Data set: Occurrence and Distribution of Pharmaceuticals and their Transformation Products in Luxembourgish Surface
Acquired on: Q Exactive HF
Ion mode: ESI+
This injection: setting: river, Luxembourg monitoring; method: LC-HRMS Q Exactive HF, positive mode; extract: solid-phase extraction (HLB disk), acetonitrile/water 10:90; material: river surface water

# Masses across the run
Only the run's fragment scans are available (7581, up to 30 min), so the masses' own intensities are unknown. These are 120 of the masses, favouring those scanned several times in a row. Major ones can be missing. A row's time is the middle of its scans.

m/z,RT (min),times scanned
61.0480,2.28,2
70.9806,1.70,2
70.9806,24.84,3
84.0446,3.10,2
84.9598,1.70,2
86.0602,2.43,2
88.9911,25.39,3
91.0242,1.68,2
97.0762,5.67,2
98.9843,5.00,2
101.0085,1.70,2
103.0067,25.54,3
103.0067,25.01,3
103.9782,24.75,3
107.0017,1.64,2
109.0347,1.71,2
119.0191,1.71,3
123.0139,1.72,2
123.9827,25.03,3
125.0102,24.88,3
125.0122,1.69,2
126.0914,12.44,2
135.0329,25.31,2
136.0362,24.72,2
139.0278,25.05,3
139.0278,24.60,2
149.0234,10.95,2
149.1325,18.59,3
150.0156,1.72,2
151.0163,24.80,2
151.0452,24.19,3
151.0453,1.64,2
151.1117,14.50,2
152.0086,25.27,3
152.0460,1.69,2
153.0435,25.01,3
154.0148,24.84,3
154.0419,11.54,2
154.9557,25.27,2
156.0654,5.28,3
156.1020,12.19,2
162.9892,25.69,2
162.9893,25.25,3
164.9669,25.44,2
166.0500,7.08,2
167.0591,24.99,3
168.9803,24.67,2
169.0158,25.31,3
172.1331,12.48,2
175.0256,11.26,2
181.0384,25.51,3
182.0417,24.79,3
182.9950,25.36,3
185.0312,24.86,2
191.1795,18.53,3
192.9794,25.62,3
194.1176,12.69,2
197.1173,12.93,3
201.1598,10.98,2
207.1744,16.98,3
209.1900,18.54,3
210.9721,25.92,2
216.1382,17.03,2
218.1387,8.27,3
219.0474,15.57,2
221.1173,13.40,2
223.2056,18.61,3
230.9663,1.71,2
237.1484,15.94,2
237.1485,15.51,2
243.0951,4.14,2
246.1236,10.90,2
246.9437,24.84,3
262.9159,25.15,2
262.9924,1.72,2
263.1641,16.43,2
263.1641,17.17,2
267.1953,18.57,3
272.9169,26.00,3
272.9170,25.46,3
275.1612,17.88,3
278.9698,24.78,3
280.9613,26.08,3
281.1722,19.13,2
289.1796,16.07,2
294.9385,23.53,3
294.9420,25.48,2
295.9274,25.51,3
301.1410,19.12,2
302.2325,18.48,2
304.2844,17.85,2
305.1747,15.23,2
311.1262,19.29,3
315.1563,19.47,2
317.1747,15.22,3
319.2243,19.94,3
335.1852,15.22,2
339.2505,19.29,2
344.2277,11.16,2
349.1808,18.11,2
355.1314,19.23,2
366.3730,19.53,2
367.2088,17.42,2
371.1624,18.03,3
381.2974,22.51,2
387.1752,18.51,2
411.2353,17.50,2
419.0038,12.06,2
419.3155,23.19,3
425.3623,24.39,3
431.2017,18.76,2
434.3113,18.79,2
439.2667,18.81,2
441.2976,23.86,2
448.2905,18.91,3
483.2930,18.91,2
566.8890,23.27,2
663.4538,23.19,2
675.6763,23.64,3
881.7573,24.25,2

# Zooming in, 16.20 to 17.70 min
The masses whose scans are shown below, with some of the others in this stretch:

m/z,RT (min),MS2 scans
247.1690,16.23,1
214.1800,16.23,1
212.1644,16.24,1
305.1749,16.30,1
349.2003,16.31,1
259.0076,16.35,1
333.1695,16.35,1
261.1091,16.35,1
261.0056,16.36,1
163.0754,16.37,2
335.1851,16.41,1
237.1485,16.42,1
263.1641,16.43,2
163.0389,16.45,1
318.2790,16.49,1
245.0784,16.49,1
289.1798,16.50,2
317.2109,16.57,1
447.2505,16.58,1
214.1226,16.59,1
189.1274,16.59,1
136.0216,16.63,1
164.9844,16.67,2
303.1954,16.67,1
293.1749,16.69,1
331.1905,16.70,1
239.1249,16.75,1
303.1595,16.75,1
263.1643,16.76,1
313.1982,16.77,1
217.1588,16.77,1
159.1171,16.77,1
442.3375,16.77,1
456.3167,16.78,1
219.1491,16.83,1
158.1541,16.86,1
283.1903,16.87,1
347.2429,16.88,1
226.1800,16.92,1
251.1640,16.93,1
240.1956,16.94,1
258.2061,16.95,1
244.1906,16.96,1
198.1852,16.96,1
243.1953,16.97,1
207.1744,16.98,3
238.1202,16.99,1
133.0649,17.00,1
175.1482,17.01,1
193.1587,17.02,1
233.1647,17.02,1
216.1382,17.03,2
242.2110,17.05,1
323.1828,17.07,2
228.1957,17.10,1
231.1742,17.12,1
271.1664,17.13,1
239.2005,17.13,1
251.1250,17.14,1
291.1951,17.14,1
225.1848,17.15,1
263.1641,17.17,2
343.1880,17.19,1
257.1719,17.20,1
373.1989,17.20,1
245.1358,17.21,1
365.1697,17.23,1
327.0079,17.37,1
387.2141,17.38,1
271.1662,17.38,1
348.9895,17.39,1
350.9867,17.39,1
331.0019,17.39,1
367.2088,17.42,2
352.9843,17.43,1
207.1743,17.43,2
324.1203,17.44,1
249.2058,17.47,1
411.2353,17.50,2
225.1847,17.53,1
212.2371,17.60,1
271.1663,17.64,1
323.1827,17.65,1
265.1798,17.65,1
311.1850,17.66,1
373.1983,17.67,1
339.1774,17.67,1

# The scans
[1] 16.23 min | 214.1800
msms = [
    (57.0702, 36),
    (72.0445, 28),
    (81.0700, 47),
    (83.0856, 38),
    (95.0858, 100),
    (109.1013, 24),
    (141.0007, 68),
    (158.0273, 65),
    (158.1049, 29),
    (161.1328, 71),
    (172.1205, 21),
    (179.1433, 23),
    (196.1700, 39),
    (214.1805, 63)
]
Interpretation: The ion is C12H24NO2+. Estimated probability 0.96.

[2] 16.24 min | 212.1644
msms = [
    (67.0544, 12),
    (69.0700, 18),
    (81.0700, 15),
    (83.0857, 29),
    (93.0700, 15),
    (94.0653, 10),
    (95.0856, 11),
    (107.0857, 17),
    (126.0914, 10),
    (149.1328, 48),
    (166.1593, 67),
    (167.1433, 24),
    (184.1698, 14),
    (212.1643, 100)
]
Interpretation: Assigned product ions: 167.1433 C11H19O+, 166.1593 C11H20N+, 149.1328 C11H17+, 83.0857 C6H11+. The ion is C12H22NO2+. Estimated probability 1.00.

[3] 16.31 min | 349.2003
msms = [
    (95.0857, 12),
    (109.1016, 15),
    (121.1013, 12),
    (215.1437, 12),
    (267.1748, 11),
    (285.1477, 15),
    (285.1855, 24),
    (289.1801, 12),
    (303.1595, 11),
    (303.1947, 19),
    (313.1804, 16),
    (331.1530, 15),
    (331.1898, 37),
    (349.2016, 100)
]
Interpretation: Fragment formulas: 331.1898 C20H27O4+, 313.1804 C20H25O3+, 303.1947 C19H27O3+, 285.1855 C19H25O2+. The ion is C20H29O5+. Estimated probability 1.00.

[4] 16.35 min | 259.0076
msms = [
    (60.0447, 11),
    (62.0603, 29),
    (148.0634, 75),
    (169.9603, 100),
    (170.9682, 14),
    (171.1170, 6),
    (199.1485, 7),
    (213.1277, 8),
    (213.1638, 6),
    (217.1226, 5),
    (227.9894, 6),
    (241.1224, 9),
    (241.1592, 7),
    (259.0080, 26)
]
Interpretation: Assigned ions: 169.9603 C6H5BrN+, 62.0603 C2H8NO+, 60.0447 C2H6NO+. [M+H]+ of C9H11BrN2O2. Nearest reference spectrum Metobromuron, N(C)(OC)C(=O)Nc1ccc(Br)cc1; the fit is partial, so an isomer is as likely. Class: Benzene and substituted derivatives.

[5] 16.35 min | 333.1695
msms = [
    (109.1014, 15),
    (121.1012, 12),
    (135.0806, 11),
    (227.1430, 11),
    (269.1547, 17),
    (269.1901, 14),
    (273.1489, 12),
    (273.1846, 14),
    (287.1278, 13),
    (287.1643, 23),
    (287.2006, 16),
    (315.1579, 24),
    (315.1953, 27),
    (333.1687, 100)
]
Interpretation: Precursor loses CH2O2 to 287.1643, C2H6O to 287.1278, C2H4O2 to 273.1489, CH2O2 + H2O to 269.1547. Assigned ions: 287.1643 C18H23O3+, 269.1547 C18H21O2+, 109.1014 C8H13+. Tentative composition C19H25O5+. Estimated probability 0.74.

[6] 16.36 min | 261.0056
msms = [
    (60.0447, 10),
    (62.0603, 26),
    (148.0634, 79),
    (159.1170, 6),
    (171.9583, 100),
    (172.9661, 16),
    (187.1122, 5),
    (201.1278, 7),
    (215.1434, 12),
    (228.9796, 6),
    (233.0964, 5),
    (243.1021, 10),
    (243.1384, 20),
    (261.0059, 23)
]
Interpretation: Small ions: 60.0447 C2H6NO+.

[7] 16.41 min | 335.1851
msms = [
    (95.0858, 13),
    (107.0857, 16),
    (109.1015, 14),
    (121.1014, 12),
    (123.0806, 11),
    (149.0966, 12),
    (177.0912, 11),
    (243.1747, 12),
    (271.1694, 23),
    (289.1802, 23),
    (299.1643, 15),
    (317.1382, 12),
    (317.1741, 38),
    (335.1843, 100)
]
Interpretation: Assigned ions: 317.1741 C19H25O4+, 271.1694 C18H23O2+. The ion is C19H27O5+. Estimated probability 0.99.

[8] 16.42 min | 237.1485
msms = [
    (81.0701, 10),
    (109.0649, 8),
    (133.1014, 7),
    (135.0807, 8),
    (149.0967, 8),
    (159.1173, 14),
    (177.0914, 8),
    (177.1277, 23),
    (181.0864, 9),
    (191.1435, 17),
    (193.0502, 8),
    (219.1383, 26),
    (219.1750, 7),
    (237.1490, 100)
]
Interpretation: Peaks explained: 219.1383 C14H19O2+, 191.1435 C13H19O+, 177.1277 C12H17O+, 159.1173 C12H15+. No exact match. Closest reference: parthenolide, C=C1C(=O)OC2C1CCC(C)=CCCC1(C)OC21 ([M+H]+ 249.1485), shifted by -12.0000 (-C). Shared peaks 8, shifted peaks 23. So [M+H]+ of C14H20O3. The scaffold is a hypothesis.

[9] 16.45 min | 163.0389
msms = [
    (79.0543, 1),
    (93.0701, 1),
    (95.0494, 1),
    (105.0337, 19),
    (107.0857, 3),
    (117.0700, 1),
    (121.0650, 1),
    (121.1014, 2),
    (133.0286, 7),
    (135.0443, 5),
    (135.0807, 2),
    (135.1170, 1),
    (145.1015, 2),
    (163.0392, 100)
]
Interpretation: The ion is C9H7O3+. Estimated probability 0.99.

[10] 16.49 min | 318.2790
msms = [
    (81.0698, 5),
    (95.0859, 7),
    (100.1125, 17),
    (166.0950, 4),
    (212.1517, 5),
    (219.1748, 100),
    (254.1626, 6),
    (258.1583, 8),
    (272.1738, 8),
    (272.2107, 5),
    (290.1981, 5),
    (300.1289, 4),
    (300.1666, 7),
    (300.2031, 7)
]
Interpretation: The ion is C21H36NO+. Estimated probability 0.99.

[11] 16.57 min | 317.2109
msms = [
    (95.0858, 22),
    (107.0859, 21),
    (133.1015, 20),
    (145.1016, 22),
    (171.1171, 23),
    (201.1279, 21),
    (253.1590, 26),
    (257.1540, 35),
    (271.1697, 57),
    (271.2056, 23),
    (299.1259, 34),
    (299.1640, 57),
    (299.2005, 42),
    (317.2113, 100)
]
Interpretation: The ion is C20H29O3+. Estimated probability 1.00.

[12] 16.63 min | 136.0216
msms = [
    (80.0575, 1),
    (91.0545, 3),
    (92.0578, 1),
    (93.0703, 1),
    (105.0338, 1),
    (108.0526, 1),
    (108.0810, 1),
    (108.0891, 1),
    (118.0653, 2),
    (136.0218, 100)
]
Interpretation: Tentative composition C7H6NS+.

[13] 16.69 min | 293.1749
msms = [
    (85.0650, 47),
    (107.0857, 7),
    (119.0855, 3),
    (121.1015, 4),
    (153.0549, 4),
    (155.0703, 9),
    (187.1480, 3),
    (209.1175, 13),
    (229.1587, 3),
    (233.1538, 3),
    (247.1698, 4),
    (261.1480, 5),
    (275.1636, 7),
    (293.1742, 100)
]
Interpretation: Assigned ions: 275.1636 C17H23O3+, 261.1480 C16H21O3+, 209.1175 C12H17O3+, 155.0703 C8H11O3+, 107.0857 C8H11+, 85.0650 C5H9O+. The ion is C17H25O4+. Estimated probability 1.00.

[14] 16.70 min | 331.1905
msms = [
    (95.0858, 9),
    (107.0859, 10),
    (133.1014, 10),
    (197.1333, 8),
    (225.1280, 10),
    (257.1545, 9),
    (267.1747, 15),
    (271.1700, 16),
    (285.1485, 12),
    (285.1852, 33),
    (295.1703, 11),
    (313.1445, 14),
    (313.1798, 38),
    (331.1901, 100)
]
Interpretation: Fragment formulas: 313.1798 C20H25O3+, 285.1852 C19H25O2+. The ion is C20H27O4+. Estimated probability 1.00.

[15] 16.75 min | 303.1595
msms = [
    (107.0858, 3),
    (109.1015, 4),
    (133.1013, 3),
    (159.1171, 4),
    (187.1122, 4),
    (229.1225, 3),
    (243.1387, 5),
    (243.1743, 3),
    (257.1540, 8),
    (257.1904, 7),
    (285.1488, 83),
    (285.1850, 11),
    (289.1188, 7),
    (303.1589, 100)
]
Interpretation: Precursor loses H2O to 285.1488. The ion is C18H23O4+. This scan alone may not settle the call. Estimated probability 0.97.

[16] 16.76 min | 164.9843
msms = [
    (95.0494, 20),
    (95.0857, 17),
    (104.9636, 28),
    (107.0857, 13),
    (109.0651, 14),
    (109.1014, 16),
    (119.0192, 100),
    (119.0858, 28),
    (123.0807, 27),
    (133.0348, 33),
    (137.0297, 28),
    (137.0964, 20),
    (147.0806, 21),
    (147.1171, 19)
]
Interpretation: Reads as iron adduct ion (FeC3H9O4+). This scan alone may not settle the call. Estimated probability 0.95.

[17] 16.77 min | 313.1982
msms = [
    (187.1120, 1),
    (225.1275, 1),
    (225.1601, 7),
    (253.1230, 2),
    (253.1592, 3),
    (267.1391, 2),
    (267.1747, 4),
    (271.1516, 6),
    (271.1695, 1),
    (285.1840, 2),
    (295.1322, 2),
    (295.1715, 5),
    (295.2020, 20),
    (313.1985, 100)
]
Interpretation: Precursor loses C3H6 to 271.1516. Tentative composition C15H30NaO5+. This ion alone may not settle the call.

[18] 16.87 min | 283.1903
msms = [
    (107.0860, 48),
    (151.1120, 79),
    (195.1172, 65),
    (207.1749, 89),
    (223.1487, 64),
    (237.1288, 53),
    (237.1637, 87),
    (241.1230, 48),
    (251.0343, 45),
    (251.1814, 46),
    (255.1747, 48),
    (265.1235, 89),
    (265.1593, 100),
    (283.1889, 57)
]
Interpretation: Tentative composition C16H27O4+. This scan alone may not settle the call. Estimated probability 0.75.

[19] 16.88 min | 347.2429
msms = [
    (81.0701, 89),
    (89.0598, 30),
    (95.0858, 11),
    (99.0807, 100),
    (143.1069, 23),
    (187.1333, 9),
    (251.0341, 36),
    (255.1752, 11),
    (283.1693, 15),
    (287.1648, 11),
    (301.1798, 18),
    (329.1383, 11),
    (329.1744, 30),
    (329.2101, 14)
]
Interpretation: Assigned ions: 99.0807 C6H11O+, 89.0598 C4H9O2+, 81.0701 C6H9+. Tentative composition C18H35O6+. Estimated probability 0.80.

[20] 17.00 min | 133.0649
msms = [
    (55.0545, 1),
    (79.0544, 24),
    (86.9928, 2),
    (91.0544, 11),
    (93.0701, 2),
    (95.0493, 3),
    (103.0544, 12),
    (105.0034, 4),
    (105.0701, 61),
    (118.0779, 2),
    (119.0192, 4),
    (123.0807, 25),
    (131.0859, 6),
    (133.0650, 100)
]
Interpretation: Peaks explained: 105.0701 C8H9+, 103.0544 C8H7+, 95.0493 C6H7O+, 91.0544 C7H7+, 79.0544 C6H7+. The ion is C9H9O+. Estimated probability 1.00. Class: Benzene and substituted derivatives.

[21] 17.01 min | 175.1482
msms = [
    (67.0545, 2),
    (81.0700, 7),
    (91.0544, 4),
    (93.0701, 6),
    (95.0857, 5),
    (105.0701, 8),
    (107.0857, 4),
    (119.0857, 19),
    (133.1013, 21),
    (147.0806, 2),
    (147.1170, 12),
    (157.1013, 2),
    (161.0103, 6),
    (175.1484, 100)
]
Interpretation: Assigned product ions: 133.1013 C10H13+, 119.0857 C9H11+. The ion is C13H19+. Estimated probability 1.00.
Ranked candidates for C13H20O [M+H-H2O]+:
  2,5,5-trimethyl-1,3,6,7-tetrahydronaphthalen-2-ol, CC1(O)CC=C2C(=CCCC2(C)C)C1: 12%
  CC1=CC2=CC(O)CC(C)(C)C2CC1 (in silico): 3%
  not listed: 85%

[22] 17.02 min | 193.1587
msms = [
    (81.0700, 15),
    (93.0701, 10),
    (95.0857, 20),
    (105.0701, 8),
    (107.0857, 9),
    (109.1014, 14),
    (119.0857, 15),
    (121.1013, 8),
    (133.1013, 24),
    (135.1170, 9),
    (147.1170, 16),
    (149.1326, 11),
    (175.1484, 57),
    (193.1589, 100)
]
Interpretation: Fragments: 175.1484 C13H19+, 133.1013 C10H13+. Level 3: related to the [M+H-2H2O]+ ion of 12-Hydroxy lauric acid, O=C(O)CCCCCCCCCCCO, with +C (+12.0000 Da). 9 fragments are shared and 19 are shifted. That gives C13H21O+. The formula is firmer than the structure.

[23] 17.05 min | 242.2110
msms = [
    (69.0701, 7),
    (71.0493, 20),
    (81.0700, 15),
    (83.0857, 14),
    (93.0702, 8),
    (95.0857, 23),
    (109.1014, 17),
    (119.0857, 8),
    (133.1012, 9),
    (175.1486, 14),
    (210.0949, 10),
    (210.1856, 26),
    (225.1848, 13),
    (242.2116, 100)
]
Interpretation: Assigned ions: 210.1856 C13H24NO+, 175.1486 C13H19+, 109.1014 C8H13+, 95.0857 C7H11+, 81.0700 C6H9+, 71.0493 C4H7O+. The ion is C14H28NO2+. Estimated probability 1.00.

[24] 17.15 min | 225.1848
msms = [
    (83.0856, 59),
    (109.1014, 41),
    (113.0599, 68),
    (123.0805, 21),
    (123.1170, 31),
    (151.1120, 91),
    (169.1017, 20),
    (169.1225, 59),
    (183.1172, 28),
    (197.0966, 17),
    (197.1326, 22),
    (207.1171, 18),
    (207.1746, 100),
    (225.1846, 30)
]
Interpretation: Fragments: 207.1746 C14H23O+, 151.1120 C10H15O+, 113.0599 C6H9O2+. The ion is C14H25O2+. Estimated probability 1.00.

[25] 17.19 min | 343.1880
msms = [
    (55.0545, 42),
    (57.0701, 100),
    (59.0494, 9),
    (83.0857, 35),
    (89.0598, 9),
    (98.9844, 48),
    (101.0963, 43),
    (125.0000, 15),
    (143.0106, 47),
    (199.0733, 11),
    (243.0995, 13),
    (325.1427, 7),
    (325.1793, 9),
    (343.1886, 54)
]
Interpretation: Peaks explained: 143.0106 C2H8O5P+, 98.9844 H4O4P+, 57.0701 C4H9+. Likely formula C14H31O7P ([M+H]+, ion C14H32O7P+). Estimated probability 0.94. Class: Organic phosphoric acids and derivatives.

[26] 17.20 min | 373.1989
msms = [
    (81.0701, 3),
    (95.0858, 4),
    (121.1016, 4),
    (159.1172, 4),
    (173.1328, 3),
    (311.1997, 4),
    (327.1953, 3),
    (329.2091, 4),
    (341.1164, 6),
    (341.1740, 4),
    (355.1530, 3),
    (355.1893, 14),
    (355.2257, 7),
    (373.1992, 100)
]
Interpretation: Precursor loses H2O to 355.1893, CH4O to 341.1740, CO2 to 329.2091. Peaks explained: 355.1893 C20H28NaO4+, 329.2091 C19H30NaO3+, 121.1016 C9H13+, 95.0858 C7H11+. Tentative composition C20H30NaO5+. Estimated probability 0.89.

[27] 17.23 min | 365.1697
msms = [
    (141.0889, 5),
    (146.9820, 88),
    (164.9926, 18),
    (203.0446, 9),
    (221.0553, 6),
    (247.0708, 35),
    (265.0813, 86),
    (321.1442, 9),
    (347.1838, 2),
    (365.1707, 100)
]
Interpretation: Comes out with scan 25, and together they fit one molecule, C14H31O7P, as [M+H]+ there and [M+Na]+ here. Assigned product ions: 321.1442 C12H27NaO6P+, 265.0813 C8H19NaO6P+, 247.0708 C8H17NaO5P+, 203.0446 C6H13NaO4P+, 164.9926 C2H7NaO5P+, 146.9820 C2H5NaO4P+. Likely bis(2-butoxyethyl) 2-hydroxyethyl phosphate, CCCCOCCOP(=O)(OCCO)OCCOCCCC (C14H31O7P, [M+Na]+). Estimated probability 0.74. Class: Organic phosphoric acids and derivatives.
Ranked candidates for C14H31O7P [M+Na]+:
  bis(2-butoxyethyl) 2-hydroxyethyl phosphate, CCCCOCCOP(=O)(OCCO)OCCOCCCC: 74%
  not listed: 26%

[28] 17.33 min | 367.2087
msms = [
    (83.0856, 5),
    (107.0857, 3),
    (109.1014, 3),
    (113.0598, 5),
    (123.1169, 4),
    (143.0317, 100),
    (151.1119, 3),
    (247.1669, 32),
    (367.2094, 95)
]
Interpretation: Assigned product ions: 247.1669 C14H24NaO2+, 143.0317 C4H8NaO4+. Likely formula C18H32O6 ([M+Na]+, ion C18H32NaO6+). Estimated probability 0.75.

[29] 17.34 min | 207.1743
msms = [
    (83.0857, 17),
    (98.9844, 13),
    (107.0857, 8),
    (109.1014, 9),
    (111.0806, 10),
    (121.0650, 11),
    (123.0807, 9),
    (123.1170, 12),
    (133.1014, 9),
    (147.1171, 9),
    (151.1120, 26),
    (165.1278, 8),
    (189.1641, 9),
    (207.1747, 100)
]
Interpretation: Fragment formulas: 151.1120 C10H15O+, 123.1170 C9H15+, 83.0857 C6H11+. The ion is C14H23O+. Estimated probability 1.00.
Ranked candidates for C14H22O [M+H]+:
  CC(=O)C(C)=CC1C(C)=CCCC1(C)C: 8%
  alpha-Irone, CC(=O)C=CC1C(C)=CCC(C)C1(C)C: 5%
  not listed: 87%

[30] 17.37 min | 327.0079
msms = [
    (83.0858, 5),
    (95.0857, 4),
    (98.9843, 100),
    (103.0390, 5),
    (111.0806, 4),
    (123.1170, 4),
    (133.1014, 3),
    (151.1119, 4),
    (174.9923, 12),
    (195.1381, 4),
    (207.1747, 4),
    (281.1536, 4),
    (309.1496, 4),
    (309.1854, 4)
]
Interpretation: Assigned ions: 95.0857 C7H11+, 83.0858 C6H11+. The ion is C9H19Cl3O4P+. Estimated probability 0.98. Class: Organic phosphoric acids and derivatives.

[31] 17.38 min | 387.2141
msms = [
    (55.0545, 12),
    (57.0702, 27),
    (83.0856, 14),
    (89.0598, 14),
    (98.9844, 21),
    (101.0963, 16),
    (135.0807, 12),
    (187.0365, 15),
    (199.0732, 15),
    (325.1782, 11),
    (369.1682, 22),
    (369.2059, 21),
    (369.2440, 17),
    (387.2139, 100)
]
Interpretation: Peaks explained: 369.2059 C21H30NaO4+, 101.0963 C6H13O+, 57.0702 C4H9+. Likely Tetrahydrocortisone, CC12CCC(O)CC1CCC1C2C(=O)CC2(C)C1CCC2(O)C(=O)CO (C21H32O5, [M+Na]+). Estimated probability 0.78.
Ranked candidates for C21H32O5 [M+Na]+:
  Tetrahydrocortisone, CC12CCC(O)CC1CCC1C2C(=O)CC2(C)C1CCC2(O)C(=O)CO: 78%
  C=C1CCC2C(C)(CCC(C)(O)C2(C)CO)C1CC=C1C(=O)OCC1O: 6%
  COC12C(=O)CC3C(C)(C(=O)O)CCCC3(C)C1CCC1(C(C)C)OC12: 4%
  not listed: 12%

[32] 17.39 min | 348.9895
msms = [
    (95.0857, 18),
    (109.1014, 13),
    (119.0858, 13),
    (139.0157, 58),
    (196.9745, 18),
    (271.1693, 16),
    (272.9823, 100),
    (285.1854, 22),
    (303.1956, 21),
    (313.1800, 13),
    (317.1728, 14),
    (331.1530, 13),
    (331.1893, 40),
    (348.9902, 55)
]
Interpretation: Fragments: 119.0858 C9H11+, 109.1014 C8H13+, 95.0857 C7H11+. Likely Tris(1-chloro-2-propyl)phosphate, CC(CCl)OP(=O)(OC(C)CCl)OC(C)CCl or a close isomer (C9H18Cl3O4P, [M+Na]+).

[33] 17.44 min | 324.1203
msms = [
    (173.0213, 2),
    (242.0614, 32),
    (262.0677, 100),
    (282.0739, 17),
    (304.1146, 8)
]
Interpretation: Fragments: 282.0739 C14H11F3NO2+, 262.0677 C14H10F2NO2+. Neutral formula C17H16F3NO2 ([M+H]+); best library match Flutolanil, SMILES CC(C)Oc1cccc(NC(=O)c2ccccc2C(F)(F)F)c1.

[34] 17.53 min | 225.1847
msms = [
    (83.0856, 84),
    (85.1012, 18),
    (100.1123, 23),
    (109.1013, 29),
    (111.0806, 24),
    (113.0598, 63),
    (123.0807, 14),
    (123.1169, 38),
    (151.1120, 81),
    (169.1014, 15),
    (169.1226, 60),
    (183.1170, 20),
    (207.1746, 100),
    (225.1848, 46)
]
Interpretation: Precursor loses H2O to 207.1746, C4H8 to 169.1226. Assigned product ions: 207.1746 C14H23O+, 151.1120 C10H15O+, 83.0856 C6H11+. Likely formula C14H24O2 ([M+H]+, ion C14H25O2+). Estimated probability 0.75.

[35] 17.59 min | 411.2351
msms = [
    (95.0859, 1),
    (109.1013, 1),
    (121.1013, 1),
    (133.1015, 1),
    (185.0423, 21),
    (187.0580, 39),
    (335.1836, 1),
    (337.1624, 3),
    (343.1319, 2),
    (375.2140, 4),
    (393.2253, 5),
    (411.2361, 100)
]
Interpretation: Precursor loses H2O to 393.2253. Assigned ions: 393.2253 C20H34NaO6+, 187.0580 C6H12NaO5+, 185.0423 C6H10NaO5+. Tentative composition C20H36NaO7+. Estimated probability 0.66.

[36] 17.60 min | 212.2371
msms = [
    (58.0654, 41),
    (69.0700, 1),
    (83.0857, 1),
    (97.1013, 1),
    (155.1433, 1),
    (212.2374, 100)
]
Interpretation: The ion is C14H30N+. Estimated probability 1.00.

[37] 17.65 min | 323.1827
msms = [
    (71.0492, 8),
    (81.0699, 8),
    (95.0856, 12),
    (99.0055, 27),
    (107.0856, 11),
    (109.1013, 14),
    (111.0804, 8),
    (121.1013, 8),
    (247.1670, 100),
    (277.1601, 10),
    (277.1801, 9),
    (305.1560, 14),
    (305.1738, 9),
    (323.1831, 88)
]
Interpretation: Likely formula C16H28O5 ([M+Na]+, ion C16H28NaO5+). Estimated probability 0.76.

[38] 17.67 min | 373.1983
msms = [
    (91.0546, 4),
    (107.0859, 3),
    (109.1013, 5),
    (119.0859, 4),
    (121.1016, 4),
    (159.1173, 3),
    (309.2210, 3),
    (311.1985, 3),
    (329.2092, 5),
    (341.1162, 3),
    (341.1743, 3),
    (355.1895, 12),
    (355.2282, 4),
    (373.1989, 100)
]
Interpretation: Fragment formulas: 355.1895 C20H28NaO4+, 329.2092 C19H30NaO3+, 109.1013 C8H13+, 91.0546 C7H7+. Likely formula C20H30O5 ([M+Na]+, ion C20H30NaO5+). Estimated probability 0.98.
Ranked candidates for C20H30O5 [M+Na]+:
  CC1C2=CC(=O)OC2(O)CC2C1C(O)CC1C(C)(CO)CCCC21C: 8%
  Zythiostromic acid A, C=CC1C(=C)CCC2C1CC(O)C1(O)C2(C)CCC(O)C1(C)C(=O)O: 3%
  not listed: 89%

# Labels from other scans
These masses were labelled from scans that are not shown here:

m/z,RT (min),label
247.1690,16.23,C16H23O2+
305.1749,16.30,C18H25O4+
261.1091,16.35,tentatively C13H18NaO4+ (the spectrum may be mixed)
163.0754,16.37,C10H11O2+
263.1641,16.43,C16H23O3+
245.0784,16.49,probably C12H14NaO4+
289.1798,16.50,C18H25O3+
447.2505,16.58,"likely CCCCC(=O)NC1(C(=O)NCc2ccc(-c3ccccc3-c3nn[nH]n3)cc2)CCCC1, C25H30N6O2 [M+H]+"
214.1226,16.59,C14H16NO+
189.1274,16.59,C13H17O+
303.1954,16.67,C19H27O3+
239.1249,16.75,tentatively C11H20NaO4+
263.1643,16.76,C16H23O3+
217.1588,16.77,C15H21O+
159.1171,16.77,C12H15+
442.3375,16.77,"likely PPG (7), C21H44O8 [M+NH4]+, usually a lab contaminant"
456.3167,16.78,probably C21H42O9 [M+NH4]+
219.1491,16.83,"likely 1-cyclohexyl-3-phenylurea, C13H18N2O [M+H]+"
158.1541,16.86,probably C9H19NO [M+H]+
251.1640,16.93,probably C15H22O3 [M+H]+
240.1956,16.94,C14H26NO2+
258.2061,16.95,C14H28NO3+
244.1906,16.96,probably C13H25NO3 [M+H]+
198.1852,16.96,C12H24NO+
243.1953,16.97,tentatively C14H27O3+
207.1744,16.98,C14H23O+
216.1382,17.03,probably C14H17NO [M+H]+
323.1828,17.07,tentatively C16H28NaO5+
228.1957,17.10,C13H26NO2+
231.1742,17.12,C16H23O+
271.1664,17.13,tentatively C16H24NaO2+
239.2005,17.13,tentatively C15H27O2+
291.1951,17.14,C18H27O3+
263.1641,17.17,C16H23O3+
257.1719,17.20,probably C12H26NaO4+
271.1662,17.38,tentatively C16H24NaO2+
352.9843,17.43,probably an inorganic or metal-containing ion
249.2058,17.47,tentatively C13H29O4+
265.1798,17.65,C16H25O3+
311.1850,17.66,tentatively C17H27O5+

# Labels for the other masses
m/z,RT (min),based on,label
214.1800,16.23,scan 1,C12H24NO2+
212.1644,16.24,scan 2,C12H22NO2+
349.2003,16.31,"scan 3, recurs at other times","C20H29O5+ (perhaps background, or a peak's tail)"
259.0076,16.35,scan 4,"tentatively Metobromuron or an isomer, C9H11BrN2O2 [M+H]+"
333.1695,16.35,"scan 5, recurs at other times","tentatively C19H25O5+ (perhaps background, or a peak's tail)"
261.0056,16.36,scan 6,not assigned
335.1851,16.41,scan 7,C19H27O5+
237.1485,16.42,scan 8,probably C14H20O3 [M+H]+
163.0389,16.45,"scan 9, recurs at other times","C9H7O3+ (perhaps background, or a peak's tail)"
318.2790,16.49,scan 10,C21H36NO+
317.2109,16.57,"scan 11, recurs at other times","C20H29O3+ (perhaps background, or a peak's tail)"
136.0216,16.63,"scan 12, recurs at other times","tentatively C7H6NS+ (perhaps background, or a peak's tail)"
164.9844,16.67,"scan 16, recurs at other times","probably an iron adduct ion (perhaps background, or a peak's tail)"
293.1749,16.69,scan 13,C17H25O4+
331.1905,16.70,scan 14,C20H27O4+
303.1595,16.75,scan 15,probably C18H23O4+
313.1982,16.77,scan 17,tentatively C15H30NaO5+
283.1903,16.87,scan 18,tentatively C16H27O4+
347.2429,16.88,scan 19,tentatively C18H35O6+
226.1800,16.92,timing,probably [M+H-H2O]+ of the molecule that gives 244.1906 (C13H25NO3)
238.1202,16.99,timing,probably [M+Na]+ of the molecule that gives 216.1382 (C14H17NO)
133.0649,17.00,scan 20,C9H9O+
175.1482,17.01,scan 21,C13H19+
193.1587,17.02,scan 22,C13H21O+
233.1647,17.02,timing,probably [M+NH4]+ of the molecule that gives 216.1382 (C14H17NO)
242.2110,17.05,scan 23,C14H28NO2+
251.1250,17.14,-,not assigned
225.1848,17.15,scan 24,C14H25O2+
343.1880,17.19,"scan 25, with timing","probably [M+H]+ of the molecule that gives 365.1697 (likely bis(2-butoxyethyl) 2-hydroxyethyl phosphate), usually a lab contaminant"
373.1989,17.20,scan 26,tentatively C20H30NaO5+
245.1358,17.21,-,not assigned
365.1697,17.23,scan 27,"likely bis(2-butoxyethyl) 2-hydroxyethyl phosphate, C14H31O7P [M+Na]+, usually a lab contaminant"
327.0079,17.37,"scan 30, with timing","probably [M+H]+ of the molecule that gives 348.9895 (likely Tris(1-chloro-2-propyl)phosphate or an isomer), usually a lab contaminant"
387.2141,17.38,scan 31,"likely Tetrahydrocortisone, C21H32O5 [M+Na]+"
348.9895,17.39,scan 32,"likely Tris(1-chloro-2-propyl)phosphate or an isomer, C9H18Cl3O4P [M+Na]+, usually a lab contaminant"
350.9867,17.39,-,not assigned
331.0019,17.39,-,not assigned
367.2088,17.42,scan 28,probably C18H32O6 [M+Na]+
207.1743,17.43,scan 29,C14H23O+
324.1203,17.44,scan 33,"putatively Flutolanil, C17H16F3NO2 [M+H]+"
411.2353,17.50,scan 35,tentatively C20H36NaO7+
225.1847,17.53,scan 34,probably C14H24O2 [M+H]+
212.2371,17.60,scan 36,C14H30N+
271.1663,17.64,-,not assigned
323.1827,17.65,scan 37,probably C16H28O5 [M+Na]+
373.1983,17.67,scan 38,probably C20H30O5 [M+Na]+
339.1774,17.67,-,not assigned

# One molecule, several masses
- At 16.96 min, 2 masses probably come from one molecule, C13H25NO3: 244.1906 [M+H]+ and 226.1800 [M+H-H2O]+.
- At 17.03 min, 3 masses probably come from one molecule, C14H17NO: 216.1382 [M+H]+, 238.1202 [M+Na]+ and 233.1647 [M+NH4]+.
- At 17.23 min, 2 masses probably come from one molecule, likely bis(2-butoxyethyl) 2-hydroxyethyl phosphate (C14H31O7P), usually a lab contaminant: 365.1697 [M+Na]+ and 343.1880 [M+H]+.
- At 17.39 min, 2 masses probably come from one molecule, likely Tris(1-chloro-2-propyl)phosphate or an isomer (C9H18Cl3O4P), usually a lab contaminant: 348.9895 [M+Na]+ and 327.0079 [M+H]+.